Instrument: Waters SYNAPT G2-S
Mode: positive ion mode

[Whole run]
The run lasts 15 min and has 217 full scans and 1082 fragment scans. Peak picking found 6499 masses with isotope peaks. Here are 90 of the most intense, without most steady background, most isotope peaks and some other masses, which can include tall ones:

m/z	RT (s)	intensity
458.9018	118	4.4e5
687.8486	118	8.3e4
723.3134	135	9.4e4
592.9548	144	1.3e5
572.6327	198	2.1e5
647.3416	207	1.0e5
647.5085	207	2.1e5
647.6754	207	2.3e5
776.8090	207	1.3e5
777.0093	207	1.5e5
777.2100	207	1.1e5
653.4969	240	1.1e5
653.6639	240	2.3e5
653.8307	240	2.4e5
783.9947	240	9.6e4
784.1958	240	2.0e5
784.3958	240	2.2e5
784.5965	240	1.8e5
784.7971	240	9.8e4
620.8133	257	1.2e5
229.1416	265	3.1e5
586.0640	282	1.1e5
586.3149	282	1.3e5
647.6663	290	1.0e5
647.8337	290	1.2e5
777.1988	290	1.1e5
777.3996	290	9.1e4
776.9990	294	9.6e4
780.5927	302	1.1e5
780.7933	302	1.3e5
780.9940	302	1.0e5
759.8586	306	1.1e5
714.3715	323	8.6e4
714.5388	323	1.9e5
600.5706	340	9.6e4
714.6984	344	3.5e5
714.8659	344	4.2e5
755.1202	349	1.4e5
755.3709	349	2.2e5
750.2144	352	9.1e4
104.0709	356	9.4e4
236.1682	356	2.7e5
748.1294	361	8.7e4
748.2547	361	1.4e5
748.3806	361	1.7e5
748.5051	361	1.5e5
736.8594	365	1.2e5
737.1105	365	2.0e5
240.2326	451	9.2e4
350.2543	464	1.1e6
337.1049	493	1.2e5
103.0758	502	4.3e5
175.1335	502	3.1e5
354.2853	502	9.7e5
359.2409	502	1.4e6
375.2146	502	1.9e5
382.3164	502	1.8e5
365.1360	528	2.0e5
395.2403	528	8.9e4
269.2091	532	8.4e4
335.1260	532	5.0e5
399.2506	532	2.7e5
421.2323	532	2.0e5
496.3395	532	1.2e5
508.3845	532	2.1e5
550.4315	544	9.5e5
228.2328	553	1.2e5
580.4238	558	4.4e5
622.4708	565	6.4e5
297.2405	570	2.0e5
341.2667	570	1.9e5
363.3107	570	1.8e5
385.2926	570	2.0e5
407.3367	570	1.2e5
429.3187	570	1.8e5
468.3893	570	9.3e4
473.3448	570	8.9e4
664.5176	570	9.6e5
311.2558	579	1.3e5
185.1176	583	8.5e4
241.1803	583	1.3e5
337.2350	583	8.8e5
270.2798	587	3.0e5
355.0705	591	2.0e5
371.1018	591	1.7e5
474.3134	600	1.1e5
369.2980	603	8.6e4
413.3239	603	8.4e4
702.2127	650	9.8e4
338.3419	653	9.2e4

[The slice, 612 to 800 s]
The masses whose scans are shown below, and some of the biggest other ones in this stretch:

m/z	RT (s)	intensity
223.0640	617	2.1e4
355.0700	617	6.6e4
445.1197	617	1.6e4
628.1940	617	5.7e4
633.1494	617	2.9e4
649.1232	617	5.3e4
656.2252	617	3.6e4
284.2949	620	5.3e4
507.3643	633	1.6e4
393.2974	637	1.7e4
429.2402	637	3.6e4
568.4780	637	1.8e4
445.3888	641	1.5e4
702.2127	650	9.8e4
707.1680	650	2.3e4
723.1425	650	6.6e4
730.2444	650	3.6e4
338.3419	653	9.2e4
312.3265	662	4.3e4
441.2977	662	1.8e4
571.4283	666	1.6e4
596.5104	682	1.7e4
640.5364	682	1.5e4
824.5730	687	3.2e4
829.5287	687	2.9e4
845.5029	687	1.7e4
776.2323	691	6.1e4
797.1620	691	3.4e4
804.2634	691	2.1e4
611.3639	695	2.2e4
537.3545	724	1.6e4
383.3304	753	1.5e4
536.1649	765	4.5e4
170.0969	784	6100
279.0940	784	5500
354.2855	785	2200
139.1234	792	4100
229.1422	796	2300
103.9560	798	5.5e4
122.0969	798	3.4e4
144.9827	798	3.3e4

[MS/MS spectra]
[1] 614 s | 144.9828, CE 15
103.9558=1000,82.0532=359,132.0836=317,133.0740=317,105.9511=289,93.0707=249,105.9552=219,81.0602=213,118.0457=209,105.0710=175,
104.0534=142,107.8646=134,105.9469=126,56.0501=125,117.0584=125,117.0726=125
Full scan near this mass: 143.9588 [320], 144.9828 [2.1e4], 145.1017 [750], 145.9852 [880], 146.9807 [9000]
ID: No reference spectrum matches. Formula: undetermined.

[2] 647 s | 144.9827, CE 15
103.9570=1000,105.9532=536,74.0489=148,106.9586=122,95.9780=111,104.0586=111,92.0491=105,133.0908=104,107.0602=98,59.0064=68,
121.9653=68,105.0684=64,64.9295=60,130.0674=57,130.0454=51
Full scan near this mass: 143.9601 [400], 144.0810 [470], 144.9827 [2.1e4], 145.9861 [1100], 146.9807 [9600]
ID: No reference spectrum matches. Formula: undetermined.

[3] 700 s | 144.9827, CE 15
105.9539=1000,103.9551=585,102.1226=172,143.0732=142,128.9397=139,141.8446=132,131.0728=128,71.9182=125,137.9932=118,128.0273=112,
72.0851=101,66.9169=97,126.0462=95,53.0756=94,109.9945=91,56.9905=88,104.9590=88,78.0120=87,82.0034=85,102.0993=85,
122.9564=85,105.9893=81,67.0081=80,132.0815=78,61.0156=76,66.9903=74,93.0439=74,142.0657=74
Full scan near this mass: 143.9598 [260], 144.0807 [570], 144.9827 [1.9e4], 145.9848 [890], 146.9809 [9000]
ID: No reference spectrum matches. Formula: undetermined.

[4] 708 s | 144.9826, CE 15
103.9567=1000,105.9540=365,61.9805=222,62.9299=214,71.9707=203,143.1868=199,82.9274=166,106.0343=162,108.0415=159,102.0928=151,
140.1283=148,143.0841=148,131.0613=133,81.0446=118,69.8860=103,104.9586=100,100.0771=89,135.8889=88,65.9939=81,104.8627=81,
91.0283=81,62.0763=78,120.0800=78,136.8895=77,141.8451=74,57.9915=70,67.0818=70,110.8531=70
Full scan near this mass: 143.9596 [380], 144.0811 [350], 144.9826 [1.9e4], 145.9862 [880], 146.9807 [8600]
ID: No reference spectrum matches. Formula: undetermined.

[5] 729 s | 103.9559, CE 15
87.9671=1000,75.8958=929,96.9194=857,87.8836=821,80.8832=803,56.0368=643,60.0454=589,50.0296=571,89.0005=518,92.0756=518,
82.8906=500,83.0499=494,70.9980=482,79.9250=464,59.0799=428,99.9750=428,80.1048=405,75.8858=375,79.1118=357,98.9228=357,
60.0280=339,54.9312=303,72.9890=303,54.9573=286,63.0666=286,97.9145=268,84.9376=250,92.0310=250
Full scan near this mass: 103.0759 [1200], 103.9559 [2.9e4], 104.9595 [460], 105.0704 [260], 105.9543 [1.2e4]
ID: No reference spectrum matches. Formula: undetermined.

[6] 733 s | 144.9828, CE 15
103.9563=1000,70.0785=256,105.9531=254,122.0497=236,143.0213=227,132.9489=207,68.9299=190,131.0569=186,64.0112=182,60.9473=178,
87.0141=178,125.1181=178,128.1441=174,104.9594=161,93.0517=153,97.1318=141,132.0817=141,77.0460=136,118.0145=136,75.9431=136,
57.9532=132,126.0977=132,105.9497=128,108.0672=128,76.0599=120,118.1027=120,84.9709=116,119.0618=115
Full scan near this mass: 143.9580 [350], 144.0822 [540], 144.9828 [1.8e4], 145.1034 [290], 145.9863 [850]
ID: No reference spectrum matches. Formula: undetermined.

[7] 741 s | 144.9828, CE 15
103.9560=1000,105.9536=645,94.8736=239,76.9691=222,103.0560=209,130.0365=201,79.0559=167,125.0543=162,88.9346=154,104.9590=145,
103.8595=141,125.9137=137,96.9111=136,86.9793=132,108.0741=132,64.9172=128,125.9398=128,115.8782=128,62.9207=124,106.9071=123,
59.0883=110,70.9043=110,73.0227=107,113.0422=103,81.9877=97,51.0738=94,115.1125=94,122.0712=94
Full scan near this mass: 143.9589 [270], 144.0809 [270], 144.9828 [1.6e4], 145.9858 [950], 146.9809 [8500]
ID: Ion formula probably C5H2N2NaS+. Some main peaks are unassigned, so the spectrum may be mixed.

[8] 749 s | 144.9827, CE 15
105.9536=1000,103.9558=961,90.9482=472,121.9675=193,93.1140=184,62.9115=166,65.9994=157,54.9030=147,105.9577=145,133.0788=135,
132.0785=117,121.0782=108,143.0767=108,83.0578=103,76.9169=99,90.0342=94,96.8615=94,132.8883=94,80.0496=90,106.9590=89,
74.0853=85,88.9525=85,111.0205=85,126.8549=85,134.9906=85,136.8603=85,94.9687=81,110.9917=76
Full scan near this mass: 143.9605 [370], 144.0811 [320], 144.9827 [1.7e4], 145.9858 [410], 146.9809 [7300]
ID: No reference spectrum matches. Formula: undetermined.

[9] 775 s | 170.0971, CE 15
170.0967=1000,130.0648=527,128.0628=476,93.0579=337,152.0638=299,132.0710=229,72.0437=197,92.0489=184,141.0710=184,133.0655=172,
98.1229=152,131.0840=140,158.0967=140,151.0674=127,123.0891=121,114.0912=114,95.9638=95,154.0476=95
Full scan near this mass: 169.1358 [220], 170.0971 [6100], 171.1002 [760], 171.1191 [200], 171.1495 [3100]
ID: The ion is C12H12N+. A better scan would help confirm this.
Fragment ions: 92.0489 C6H6N+ (C6H6 lost); 93.0579 C6H7N+•; 128.0628 C10H8+•; 130.0648 C9H8N+ (C3H4 lost); 141.0710 C11H9+ (CH3N lost); 170.0967 C12H12N+ (precursor)

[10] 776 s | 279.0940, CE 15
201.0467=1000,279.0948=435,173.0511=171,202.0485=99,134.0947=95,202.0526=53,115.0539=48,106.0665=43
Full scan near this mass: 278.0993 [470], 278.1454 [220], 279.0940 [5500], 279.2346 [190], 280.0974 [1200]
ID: [M+H]+ of C18H15OP; best candidate, uncertain: Triphenylphosphine oxide, O=P(c1ccccc1)(c1ccccc1)c1ccccc1.
Fragment ions: 201.0467 C12H10OP+ (C6H6 lost); 279.0948 C18H16OP+ (precursor)
Ranked candidates for C18H15OP [M+H]+: Triphenylphosphine oxide, O=P(c1ccccc1)(c1ccccc1)c1ccccc1 0.61; none of these 0.39

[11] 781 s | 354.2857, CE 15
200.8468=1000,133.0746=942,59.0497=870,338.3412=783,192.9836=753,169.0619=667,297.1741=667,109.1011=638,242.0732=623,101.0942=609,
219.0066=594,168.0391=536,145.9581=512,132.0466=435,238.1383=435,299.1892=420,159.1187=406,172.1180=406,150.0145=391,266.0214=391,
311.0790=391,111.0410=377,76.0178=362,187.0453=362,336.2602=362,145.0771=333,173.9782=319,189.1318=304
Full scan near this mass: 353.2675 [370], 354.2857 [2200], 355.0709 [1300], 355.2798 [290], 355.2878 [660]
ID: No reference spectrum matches. Formula: undetermined.

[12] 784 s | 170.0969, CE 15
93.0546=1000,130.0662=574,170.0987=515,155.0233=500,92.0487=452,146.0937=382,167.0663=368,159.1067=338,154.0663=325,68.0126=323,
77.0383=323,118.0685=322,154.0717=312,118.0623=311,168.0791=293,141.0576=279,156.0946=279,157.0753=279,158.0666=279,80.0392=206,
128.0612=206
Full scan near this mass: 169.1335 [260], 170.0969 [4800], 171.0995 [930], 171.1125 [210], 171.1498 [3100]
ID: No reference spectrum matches. Formula: undetermined.

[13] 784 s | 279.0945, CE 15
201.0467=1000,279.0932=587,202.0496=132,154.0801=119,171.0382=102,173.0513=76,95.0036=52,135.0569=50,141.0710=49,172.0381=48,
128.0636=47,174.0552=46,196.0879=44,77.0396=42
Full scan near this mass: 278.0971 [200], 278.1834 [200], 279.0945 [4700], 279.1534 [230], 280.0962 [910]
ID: [M+H]+ of C18H15OP; best candidate, uncertain: Triphenylphosphine oxide, O=P(c1ccccc1)(c1ccccc1)c1ccccc1. A better scan would help confirm this.
Fragment ions: 201.0467 C12H10OP+ (C6H6 lost); 279.0932 C18H16OP+ (precursor)
Ranked candidates for C18H15OP [M+H]+: Triphenylphosphine oxide, O=P(c1ccccc1)(c1ccccc1)c1ccccc1 0.68; none of these 0.32

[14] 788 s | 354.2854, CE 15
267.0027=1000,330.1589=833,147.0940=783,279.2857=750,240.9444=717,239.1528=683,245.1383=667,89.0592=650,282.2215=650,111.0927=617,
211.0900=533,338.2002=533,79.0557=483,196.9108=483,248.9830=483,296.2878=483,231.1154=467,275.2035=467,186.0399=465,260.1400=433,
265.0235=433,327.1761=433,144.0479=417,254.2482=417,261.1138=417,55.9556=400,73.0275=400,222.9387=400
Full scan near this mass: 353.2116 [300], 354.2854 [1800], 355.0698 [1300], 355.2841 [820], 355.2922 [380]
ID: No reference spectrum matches. Formula: undetermined. The spectrum may be mixed.

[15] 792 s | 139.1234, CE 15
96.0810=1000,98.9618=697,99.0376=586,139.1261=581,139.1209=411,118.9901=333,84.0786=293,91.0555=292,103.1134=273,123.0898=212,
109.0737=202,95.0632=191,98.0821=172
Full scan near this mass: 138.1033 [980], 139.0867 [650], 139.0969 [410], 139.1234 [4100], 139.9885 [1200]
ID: Ion formula probably C8H15N2+. This ion alone may not settle the call. Some main peaks are unassigned, so the spectrum may be mixed.

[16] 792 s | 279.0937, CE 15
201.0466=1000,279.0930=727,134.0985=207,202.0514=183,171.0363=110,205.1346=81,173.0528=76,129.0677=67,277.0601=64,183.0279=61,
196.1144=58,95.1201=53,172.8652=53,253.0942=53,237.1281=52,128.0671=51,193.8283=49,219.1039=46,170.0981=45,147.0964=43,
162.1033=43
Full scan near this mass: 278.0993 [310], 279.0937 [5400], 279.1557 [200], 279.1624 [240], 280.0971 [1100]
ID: [M+H]+ of C18H15OP; best candidate, uncertain: Triphenylphosphine oxide, O=P(c1ccccc1)(c1ccccc1)c1ccccc1.
Fragment ions: 201.0466 C12H10OP+ (C6H6 lost); 279.0930 C18H16OP+ (precursor)
Ranked candidates for C18H15OP [M+H]+: Triphenylphosphine oxide, O=P(c1ccccc1)(c1ccccc1)c1ccccc1 0.61; none of these 0.39

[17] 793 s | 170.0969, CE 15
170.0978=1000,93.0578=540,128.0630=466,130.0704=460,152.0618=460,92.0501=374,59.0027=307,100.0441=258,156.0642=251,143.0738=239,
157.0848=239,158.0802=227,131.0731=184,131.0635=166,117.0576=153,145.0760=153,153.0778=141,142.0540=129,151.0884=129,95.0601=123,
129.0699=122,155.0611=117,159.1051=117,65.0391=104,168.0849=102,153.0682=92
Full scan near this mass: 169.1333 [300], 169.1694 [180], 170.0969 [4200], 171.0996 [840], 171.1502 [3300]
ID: Ion formula probably C12H12N+.

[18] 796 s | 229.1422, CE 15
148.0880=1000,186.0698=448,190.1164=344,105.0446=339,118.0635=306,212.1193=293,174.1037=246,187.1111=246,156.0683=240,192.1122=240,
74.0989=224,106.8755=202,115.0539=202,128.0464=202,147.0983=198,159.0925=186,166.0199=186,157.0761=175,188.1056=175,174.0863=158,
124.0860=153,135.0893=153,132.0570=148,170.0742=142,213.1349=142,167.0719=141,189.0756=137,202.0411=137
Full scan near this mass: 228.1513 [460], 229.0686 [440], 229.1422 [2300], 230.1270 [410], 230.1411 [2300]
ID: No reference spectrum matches. Formula: undetermined. The spectrum may be mixed.

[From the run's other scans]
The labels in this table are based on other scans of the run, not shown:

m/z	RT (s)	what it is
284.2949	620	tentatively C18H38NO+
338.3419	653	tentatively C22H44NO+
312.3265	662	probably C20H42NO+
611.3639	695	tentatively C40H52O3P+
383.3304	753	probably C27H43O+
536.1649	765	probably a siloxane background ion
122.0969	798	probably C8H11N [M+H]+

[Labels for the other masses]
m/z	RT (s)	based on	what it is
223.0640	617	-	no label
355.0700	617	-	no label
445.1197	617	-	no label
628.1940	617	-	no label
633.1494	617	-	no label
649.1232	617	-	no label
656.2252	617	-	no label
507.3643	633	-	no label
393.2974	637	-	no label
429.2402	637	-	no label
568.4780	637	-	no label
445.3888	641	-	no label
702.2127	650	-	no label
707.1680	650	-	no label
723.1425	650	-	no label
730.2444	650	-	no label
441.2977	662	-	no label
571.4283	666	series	probably a PEG-type polymer or detergent, in a series with steps of C2H4O
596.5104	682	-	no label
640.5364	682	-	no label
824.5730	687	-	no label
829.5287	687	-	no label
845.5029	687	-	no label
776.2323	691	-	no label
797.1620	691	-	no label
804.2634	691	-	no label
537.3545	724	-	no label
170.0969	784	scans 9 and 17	probably C12H12N+
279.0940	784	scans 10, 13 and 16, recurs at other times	tentatively Triphenylphosphine oxide, C18H15OP [M+H]+, usually a lab contaminant (perhaps background, or a peak's tail)
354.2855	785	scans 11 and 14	no label
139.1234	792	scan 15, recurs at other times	tentatively C8H15N2+ (the spectrum may be mixed) (perhaps background, or a peak's tail)
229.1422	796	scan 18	no label
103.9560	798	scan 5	no label
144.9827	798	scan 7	tentatively C5H2N2NaS+ (the spectrum may be mixed)